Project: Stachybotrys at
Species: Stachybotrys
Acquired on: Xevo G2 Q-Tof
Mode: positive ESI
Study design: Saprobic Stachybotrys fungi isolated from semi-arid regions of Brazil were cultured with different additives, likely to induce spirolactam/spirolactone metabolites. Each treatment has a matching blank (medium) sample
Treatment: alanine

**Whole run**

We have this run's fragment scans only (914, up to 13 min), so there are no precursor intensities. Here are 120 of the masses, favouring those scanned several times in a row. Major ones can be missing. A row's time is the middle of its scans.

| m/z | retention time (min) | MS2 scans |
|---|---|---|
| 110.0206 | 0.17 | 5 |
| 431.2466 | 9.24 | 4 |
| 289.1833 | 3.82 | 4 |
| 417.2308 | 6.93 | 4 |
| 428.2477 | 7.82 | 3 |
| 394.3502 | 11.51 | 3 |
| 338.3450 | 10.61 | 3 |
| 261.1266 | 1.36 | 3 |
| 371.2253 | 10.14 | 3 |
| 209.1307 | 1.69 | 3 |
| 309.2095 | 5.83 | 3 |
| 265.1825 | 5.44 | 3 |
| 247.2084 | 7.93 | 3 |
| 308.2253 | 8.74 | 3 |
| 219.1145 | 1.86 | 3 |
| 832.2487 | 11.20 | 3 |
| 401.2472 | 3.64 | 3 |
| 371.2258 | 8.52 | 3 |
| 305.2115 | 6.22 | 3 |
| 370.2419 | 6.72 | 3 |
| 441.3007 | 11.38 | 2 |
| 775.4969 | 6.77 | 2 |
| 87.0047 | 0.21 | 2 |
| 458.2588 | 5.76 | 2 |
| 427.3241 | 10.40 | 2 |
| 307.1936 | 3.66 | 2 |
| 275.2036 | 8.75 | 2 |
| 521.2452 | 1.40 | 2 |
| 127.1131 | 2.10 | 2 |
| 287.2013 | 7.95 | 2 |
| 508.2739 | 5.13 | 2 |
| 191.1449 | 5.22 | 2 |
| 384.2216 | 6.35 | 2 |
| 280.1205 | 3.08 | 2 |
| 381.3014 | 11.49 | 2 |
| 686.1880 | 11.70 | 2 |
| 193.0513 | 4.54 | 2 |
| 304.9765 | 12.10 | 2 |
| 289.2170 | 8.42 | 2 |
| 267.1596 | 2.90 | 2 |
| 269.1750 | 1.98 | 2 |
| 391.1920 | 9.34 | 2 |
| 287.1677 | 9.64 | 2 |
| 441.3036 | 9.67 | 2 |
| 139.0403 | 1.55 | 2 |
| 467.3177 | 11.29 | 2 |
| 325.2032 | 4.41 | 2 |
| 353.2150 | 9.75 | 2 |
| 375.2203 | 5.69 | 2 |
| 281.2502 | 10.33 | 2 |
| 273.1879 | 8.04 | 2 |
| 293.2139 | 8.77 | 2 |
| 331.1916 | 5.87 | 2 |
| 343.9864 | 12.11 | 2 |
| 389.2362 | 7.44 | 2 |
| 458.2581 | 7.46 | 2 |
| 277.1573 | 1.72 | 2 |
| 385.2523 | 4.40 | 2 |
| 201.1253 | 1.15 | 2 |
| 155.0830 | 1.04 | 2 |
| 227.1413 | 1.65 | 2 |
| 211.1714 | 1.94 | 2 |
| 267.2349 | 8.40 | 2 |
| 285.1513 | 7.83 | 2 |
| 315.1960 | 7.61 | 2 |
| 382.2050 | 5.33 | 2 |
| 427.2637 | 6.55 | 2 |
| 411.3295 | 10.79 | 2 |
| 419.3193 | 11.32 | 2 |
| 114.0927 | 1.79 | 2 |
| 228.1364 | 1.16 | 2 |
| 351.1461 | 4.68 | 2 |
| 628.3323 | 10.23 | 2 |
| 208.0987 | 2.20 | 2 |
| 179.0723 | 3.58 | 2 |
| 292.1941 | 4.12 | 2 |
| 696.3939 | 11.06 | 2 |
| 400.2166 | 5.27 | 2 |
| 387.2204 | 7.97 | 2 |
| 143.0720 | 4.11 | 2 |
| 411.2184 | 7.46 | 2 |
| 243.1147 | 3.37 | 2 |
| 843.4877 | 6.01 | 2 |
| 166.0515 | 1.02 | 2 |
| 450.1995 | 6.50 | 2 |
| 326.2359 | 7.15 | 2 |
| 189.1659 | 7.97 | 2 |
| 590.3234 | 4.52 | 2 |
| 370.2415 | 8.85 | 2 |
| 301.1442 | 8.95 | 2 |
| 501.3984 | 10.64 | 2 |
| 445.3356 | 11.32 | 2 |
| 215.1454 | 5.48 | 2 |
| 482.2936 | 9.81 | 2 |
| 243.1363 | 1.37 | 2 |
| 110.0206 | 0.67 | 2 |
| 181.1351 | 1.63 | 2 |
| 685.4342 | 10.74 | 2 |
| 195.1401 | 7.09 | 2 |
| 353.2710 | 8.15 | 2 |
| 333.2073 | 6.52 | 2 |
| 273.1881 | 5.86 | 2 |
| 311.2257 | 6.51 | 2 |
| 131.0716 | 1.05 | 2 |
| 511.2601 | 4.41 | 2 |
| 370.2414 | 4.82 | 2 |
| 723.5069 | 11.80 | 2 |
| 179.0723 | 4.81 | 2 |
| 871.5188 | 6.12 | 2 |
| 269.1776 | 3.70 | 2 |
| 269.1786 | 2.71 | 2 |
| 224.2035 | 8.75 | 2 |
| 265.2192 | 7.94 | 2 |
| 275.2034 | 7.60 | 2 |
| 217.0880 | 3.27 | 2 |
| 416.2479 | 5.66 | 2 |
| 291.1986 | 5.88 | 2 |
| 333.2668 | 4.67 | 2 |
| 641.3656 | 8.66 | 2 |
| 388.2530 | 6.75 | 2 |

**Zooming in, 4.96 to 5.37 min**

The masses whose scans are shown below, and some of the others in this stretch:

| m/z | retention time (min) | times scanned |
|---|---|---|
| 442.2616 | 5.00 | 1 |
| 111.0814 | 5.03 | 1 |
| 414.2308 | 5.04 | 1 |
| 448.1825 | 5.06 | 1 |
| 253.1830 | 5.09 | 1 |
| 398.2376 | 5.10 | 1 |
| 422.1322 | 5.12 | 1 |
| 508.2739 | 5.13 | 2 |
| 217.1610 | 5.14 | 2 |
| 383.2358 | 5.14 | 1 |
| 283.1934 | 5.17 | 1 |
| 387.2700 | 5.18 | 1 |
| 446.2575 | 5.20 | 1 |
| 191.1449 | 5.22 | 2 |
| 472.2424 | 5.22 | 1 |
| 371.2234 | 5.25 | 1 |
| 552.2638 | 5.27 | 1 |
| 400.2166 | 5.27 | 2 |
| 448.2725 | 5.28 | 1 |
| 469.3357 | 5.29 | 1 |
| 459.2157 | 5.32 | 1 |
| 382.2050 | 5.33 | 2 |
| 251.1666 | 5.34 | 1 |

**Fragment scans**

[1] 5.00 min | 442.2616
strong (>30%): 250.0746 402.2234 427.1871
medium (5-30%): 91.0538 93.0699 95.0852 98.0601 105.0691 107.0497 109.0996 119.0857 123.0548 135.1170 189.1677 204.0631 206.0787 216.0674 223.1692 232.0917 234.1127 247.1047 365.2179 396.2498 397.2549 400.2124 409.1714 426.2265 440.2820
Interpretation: Tentative composition C26H36NO5+. This spectrum alone may not be enough to confirm it. Much of the strong signal is not assigned to this ion.

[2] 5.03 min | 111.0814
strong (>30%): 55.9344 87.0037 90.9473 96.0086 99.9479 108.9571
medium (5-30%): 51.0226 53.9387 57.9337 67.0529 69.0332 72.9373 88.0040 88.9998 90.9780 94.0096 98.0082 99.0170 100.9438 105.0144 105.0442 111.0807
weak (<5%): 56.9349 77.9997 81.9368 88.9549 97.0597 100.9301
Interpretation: Tentative composition C7H11O+. Possibly formed in the source. Much of the strong signal is not assigned to this ion.

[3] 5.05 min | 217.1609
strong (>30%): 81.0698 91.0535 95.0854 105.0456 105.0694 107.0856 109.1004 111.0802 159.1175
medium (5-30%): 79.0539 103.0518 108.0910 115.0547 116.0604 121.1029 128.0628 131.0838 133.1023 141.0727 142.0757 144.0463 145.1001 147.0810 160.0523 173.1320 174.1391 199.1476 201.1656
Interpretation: Ion formula C15H21O+; adduct and structure open.
Annotated peaks:
- 199.1476: C15H19+ loss of H2O
- 174.1391: C13H18+•
- 173.1320: C13H17+ loss of C2H4O
- 159.1175: C12H15+ loss of C3H6O
- 147.0810: C10H11O+ loss of C5H10
- 145.1001: C11H13+ loss of C4H8O
- 128.0628: C10H8+•
- 115.0547: C9H7+
- 111.0802: C7H11O+
- 109.1004: C8H13+
- 107.0856: C8H11+
- 105.0694: C8H9+
- 95.0854: C7H11+
- 91.0535: C7H7+
- 81.0698: C6H9+
- 79.0539: C6H7+

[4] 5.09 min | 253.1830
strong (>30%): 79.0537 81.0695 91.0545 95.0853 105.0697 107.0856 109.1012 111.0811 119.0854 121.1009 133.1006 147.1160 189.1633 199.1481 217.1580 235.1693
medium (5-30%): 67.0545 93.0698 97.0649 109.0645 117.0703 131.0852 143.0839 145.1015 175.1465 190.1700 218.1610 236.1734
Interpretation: C15H25O3+; most likely C15H24O3 as [M+H]+. No structure assigned.
Annotated peaks:
- 235.1693: C15H23O2+ loss of H2O
- 217.1580: C15H21O+ loss of 2 H2O
- 199.1481: C15H19+ loss of 3 H2O
- 190.1700: C14H22+•
- 189.1633: C14H21+ loss of CH2O2 + H2O
- 175.1465: C13H19+ loss of C2H6O3
- 147.1160: C11H15+
- 133.1006: C10H13+
- 131.0852: C10H11+
- 121.1009: C9H13+
- 119.0854: C9H11+
- 117.0703: C9H9+
- 111.0811: C7H11O+
- 109.1012: C8H13+
- 109.0645: C7H9O+
- 107.0856: C8H11+
- 105.0697: C8H9+
- 97.0649: C6H9O+
- 95.0853: C7H11+
- 93.0698: C7H9+
- 91.0545: C7H7+
- 81.0695: C6H9+
- 79.0537: C6H7+
- 67.0545: C5H7+

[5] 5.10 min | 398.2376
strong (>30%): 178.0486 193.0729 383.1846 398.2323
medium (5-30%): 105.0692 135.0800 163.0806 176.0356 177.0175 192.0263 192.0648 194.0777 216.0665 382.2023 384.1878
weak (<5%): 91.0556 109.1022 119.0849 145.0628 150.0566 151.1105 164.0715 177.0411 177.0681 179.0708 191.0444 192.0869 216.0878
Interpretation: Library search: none. Formula: undetermined. Low-mass fragments fit 119.0849 C9H11+, 105.0692 C8H9+.

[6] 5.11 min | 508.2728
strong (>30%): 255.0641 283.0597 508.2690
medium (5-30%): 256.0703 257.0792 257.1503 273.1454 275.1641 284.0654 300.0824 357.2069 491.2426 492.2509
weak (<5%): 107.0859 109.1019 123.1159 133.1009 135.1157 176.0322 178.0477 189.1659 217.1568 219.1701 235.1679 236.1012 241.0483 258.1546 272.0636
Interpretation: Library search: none. Formula: undetermined. Losses from the precursor: NH3 to 491.2426. Low-mass fragments fit 133.1009 C10H13+, 123.1159 C9H15+, 109.1019 C8H13+, 107.0859 C8H11+.

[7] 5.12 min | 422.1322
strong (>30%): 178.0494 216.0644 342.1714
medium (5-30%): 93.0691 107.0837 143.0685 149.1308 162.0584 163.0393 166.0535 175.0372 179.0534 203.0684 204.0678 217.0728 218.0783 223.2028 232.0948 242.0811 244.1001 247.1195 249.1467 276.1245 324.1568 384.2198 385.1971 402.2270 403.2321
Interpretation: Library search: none. Formula: undetermined. Losses from the precursor: SO3 to 342.1714. Low-mass fragments fit 93.0691 C7H9+.

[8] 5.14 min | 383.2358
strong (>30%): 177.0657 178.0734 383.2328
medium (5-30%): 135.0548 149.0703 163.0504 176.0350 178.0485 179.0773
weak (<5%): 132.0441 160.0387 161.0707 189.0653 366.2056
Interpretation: C23H31N2O3+; most likely C23H30N2O3 as [M+H]+. No structure assigned. Class: Isoindoles and derivatives.
Annotated peaks:
- 383.2328: precursor
- 189.0653: C10H9N2O2+
- 178.0734: C9H10N2O2+•
- 178.0485: C9H8NO3+
- 177.0657: C9H9N2O2+
- 176.0350: C9H6NO3+
- 163.0504: C8H7N2O2+
- 149.0703: C8H9N2O+
- 135.0548: C7H7N2O+

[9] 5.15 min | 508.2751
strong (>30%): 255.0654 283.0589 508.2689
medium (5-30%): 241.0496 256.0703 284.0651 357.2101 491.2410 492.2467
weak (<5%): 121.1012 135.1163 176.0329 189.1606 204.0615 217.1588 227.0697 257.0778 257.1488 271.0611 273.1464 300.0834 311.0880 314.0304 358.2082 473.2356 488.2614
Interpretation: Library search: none. Formula: undetermined. Losses from the precursor: NH3 to 491.2410. Low-mass fragments fit 135.1163 C10H15+, 121.1012 C9H13+.

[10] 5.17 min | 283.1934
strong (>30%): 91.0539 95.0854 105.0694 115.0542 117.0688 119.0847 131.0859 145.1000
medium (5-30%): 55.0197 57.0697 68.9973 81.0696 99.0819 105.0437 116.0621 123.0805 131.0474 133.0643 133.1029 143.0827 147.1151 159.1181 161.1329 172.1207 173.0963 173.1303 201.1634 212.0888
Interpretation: C16H27O4+; most likely C16H26O4 as [M+H]+. No structure assigned.
Annotated peaks:
- 201.1634: C15H21+
- 161.1329: C12H17+
- 145.1000: C11H13+
- 133.0643: C9H9O+
- 131.0859: C10H11+
- 123.0805: C8H11O+
- 119.0847: C9H11+
- 117.0688: C9H9+
- 116.0621: C9H8+•
- 115.0542: C9H7+
- 105.0694: C8H9+
- 95.0854: C7H11+
- 91.0539: C7H7+
- 81.0696: C6H9+
- 68.9973: C3HO2+
- 57.0697: C4H9+

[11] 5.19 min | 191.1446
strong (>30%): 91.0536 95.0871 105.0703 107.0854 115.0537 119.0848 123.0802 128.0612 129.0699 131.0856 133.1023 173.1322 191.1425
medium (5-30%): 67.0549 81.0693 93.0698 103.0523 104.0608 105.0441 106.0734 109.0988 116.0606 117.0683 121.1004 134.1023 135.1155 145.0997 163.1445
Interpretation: Ion formula C13H19O+; adduct and structure open.
Annotated peaks:
- 191.1425: precursor
- 173.1322: C13H17+ loss of H2O
- 135.1155: C10H15+ loss of C3H4O
- 131.0856: C10H11+ loss of C3H8O
- 129.0699: C10H9+
- 123.0802: C8H11O+ loss of C5H8
- 121.1004: C9H13+ loss of C4H6O
- 119.0848: C9H11+ loss of C4H8O
- 107.0854: C8H11+ loss of C5H8O
- 105.0703: C8H9+ loss of C5H10O
- 104.0608: C8H8+•
- 93.0698: C7H9+ loss of C6H10O
- 91.0536: C7H7+
- 81.0693: C6H9+
- 67.0549: C5H7+

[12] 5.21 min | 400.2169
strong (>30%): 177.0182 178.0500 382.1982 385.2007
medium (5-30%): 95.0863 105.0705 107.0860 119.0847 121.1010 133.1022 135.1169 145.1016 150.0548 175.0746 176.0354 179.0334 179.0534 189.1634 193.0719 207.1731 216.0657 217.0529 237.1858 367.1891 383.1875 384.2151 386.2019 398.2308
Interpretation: C23H30NO5+; most likely C23H29NO5 as [M+H]+. No structure assigned. Class: Isoindoles and derivatives.
Annotated peaks:
- 382.1982: C23H28NO4+ loss of H2O
- 237.1858: C15H25O2+
- 216.0657: C12H10NO3+
- 207.1731: C14H23O+
- 189.1634: C14H21+
- 179.0334: C9H7O4+
- 178.0500: C9H8NO3+
- 177.0182: C9H5O4+
- 175.0746: C11H11O2+
- 150.0548: C8H8NO2+
- 145.1016: C11H13+
- 135.1169: C10H15+
- 121.1010: C9H13+
- 119.0847: C9H11+
- 107.0860: C8H11+
- 105.0705: C8H9+
- 95.0863: C7H11+

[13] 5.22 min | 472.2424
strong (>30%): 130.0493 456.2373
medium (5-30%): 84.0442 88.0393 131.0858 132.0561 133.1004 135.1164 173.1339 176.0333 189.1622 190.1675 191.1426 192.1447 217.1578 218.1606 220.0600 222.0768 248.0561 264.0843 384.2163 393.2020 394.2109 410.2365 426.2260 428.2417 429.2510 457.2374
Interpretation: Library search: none. Formula: undetermined. Low-mass fragments fit 135.1164 C10H15+, 133.1004 C10H13+, 131.0858 C10H11+, 130.0493 C5H8NO3+, 88.0393 C3H6NO2+, 84.0442 C4H6NO+.

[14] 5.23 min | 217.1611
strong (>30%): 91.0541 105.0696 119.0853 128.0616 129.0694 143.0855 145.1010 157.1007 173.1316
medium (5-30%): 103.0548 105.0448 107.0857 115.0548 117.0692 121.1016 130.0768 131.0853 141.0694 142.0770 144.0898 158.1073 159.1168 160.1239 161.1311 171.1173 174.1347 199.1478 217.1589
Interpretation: Appears at about the same time as scan 4, and together they fit one molecule, C15H24O3, as [M+H]+ there and [M+H-2H2O]+ here. That would make the ion C15H21O+.
Annotated peaks:
- 217.1589: precursor
- 199.1478: C15H19+ loss of H2O
- 173.1316: C13H17+ loss of C2H4O
- 171.1173: C13H15+ loss of C2H6O
- 161.1311: C12H17+ loss of C3H4O
- 160.1239: C12H16+•
- 159.1168: C12H15+ loss of C3H6O
- 157.1007: C12H13+ loss of C3H8O
- 145.1010: C11H13+ loss of C4H8O
- 143.0855: C11H11+ loss of C4H10O
- 142.0770: C11H10+•
- 131.0853: C10H11+ loss of C5H10O
- 130.0768: C10H10+•
- 129.0694: C10H9+ loss of C5H12O
- 128.0616: C10H8+•
- 121.1016: C9H13+ loss of C6H8O
- 119.0853: C9H11+ loss of C6H10O
- 117.0692: C9H9+
- 115.0548: C9H7+
- 107.0857: C8H11+
- 105.0696: C8H9+
- 103.0548: C8H7+
- 91.0541: C7H7+

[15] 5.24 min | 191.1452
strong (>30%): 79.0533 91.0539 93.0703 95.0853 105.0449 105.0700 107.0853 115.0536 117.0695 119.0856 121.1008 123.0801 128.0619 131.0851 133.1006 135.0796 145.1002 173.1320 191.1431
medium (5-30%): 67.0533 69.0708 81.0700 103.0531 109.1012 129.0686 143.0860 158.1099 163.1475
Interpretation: Ion formula C13H19O+; adduct and structure open.
Annotated peaks:
- 191.1431: precursor
- 173.1320: C13H17+ loss of H2O
- 163.1475: C12H19+ loss of CO
- 145.1002: C11H13+ loss of C2H6O
- 143.0860: C11H11+
- 135.0796: C9H11O+ loss of C4H8
- 133.1006: C10H13+ loss of C3H6O
- 131.0851: C10H11+ loss of C3H8O
- 129.0686: C10H9+
- 123.0801: C8H11O+ loss of C5H8
- 121.1008: C9H13+ loss of C4H6O
- 119.0856: C9H11+ loss of C4H8O
- 117.0695: C9H9+ loss of C4H10O
- 109.1012: C8H13+ loss of C5H6O
- 107.0853: C8H11+ loss of C5H8O
- 105.0700: C8H9+ loss of C5H10O
- 103.0531: C8H7+ loss of C5H12O
- 95.0853: C7H11+ loss of C6H8O
- 93.0703: C7H9+ loss of C6H10O
- 91.0539: C7H7+
- 81.0700: C6H9+
- 79.0533: C6H7+
- 69.0708: C5H9+
- 67.0533: C5H7+

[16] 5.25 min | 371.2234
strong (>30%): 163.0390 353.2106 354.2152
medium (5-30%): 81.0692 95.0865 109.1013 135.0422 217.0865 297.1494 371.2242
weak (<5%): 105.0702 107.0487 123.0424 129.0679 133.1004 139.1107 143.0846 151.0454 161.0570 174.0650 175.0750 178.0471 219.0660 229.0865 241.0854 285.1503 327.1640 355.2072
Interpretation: Ion formula C23H31O4+; adduct and structure open.
Chance of each structure:
- Daurichromenic acid, CC(C)=CCCC(C)=CCCC1(C)C=Cc2c(cc(C)c(C(=O)O)c2O)O1 as [M+H]+ 0.10
- CC(C)=CCCC(C)=CCCC1(C)Oc2c(C=O)c(CO)cc(O)c2CC1O as [M+H-H2O]+ 0.10
- something else 0.80
Annotated peaks:
- 371.2242: precursor
- 353.2106: C23H29O3+ loss of H2O
- 297.1494: C19H21O3+ loss of C4H10O
- 241.0854: C15H13O3+
- 217.0865: C13H13O3+
- 163.0390: C9H7O3+
- 109.1013: C8H13+
- 107.0487: C7H7O+
- 105.0702: C8H9+
- 81.0692: C6H9+

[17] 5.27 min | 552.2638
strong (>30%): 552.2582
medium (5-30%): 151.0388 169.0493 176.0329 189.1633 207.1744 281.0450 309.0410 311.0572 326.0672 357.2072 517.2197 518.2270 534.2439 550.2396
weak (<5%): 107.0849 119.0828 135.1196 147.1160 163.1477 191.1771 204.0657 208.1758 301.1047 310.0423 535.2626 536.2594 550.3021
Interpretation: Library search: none. Formula: undetermined. Losses from the precursor: H2O + NH3 to 517.2197. Low-mass fragments fit 163.1477 C12H19+, 147.1160 C11H15+, 107.0849 C8H11+.

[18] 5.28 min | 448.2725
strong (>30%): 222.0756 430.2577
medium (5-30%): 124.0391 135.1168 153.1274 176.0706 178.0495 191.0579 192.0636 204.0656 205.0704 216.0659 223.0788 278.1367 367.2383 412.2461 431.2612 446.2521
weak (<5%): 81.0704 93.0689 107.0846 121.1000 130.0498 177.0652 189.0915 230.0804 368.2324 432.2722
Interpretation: C25H38NO6+; most likely C25H37NO6 as [M+H]+. No structure assigned.
Annotated peaks:
- 430.2577: C25H36NO5+ loss of H2O
- 412.2461: C25H34NO4+ loss of 2 H2O
- 278.1367: C15H20NO4+
- 222.0756: C11H12NO4+
- 216.0659: C12H10NO3+
- 204.0656: C11H10NO3+
- 191.0579: C10H9NO3+•
- 178.0495: C9H8NO3+
- 176.0706: C10H10NO2+
- 153.1274: C10H17O+
- 135.1168: C10H15+
- 130.0498: C5H8NO3+
- 124.0391: C6H6NO2+
- 107.0846: C8H11+
- 93.0689: C7H9+
- 81.0704: C6H9+

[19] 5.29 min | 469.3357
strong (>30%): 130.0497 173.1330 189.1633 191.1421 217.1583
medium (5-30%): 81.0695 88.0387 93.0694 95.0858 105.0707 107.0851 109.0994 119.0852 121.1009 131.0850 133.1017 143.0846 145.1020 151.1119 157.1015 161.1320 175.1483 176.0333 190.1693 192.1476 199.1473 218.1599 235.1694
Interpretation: Ion formula C30H45O4+; adduct and structure open.
Annotated peaks:
- 235.1694: C15H23O2+
- 217.1583: C15H21O+
- 199.1473: C15H19+
- 191.1421: C13H19O+
- 189.1633: C14H21+
- 175.1483: C13H19+
- 173.1330: C13H17+
- 161.1320: C12H17+
- 157.1015: C12H13+
- 151.1119: C10H15O+
- 145.1020: C11H13+
- 143.0846: C11H11+
- 133.1017: C10H13+
- 131.0850: C10H11+
- 121.1009: C9H13+
- 119.0852: C9H11+
- 107.0851: C8H11+
- 105.0707: C8H9+
- 95.0858: C7H11+
- 93.0694: C7H9+
- 81.0695: C6H9+

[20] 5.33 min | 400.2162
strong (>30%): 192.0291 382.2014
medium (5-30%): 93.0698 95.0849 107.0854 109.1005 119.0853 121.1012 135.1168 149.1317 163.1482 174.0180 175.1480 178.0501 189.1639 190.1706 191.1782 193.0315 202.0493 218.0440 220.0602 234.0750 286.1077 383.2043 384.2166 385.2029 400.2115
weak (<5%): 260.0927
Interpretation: C23H30NO5+; most likely C23H29NO5 as [M+H]+. No structure assigned.
Chance of each structure for C23H29NO5 [M+H]+:
- Chartarlactam A, CC1CCC2C(C)(C)C(O)CCC2(C)C12Cc1c(O)cc3c(c1O2)C(=O)NC3=O 0.20
- Spirodihydrobenzofuranlactam V, CC1CCC2C(C)(C)C(O)CCC2(C)C12Cc1c(cc3c(c1O)C(=O)N=C3O)O2 0.06
- something else 0.74
Annotated peaks:
- 400.2115: precursor
- 382.2014: C23H28NO4+ loss of H2O
- 286.1077: C16H16NO4+
- 260.0927: C14H14NO4+
- 234.0750: C12H12NO4+
- 220.0602: C11H10NO4+
- 218.0440: C11H8NO4+
- 202.0493: C11H8NO3+
- 192.0291: C9H6NO4+
- 191.1782: C14H23+
- 190.1706: C14H22+•
- 189.1639: C14H21+
- 178.0501: C9H8NO3+
- 175.1480: C13H19+
- 163.1482: C12H19+
- 149.1317: C11H17+
- 135.1168: C10H15+
- 121.1012: C9H13+
- 119.0853: C9H11+
- 109.1005: C8H13+
- 107.0854: C8H11+
- 95.0849: C7H11+
- 93.0698: C7H9+

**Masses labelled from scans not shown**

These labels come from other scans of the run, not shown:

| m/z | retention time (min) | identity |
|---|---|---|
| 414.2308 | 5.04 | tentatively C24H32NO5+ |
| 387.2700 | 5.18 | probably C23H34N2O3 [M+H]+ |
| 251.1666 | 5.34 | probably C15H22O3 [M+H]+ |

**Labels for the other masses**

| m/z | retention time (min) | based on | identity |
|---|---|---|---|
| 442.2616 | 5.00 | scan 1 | tentatively C26H36NO5+ (the spectrum may be mixed) |
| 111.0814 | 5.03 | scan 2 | tentatively C7H11O+ (the spectrum may be mixed) |
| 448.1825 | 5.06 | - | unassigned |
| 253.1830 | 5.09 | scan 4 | probably C15H24O3 [M+H]+ |
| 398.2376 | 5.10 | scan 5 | unassigned |
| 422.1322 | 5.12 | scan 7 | unassigned |
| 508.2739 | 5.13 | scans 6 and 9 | unassigned |
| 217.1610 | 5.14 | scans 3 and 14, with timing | probably [M+H-2H2O]+ of the molecule that gives 253.1830 (C15H24O3) |
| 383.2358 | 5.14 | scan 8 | probably C23H30N2O3 [M+H]+ |
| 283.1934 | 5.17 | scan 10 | probably C16H26O4 [M+H]+ |
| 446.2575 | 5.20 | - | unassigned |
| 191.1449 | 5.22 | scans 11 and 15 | C13H19O+ |
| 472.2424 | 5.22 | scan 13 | unassigned |
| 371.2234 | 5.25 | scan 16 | C23H31O4+ |
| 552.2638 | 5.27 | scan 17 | unassigned |
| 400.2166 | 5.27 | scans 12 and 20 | probably C23H29NO5 [M+H]+ |
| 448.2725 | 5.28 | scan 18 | probably C25H37NO6 [M+H]+ |
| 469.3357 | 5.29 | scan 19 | C30H45O4+ |
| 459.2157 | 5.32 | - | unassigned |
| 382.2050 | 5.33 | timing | probably [M+H-H2O]+ of the molecule that gives 400.2166 (C23H29NO5) |

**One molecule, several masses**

- At 5.09 min, 2 masses probably come from one molecule, C15H24O3: 253.1830 [M+H]+ and 217.1610 [M+H-2H2O]+.
- At 5.27 min, 2 masses probably come from one molecule, C23H29NO5: 400.2166 [M+H]+ and 382.2050 [M+H-H2O]+.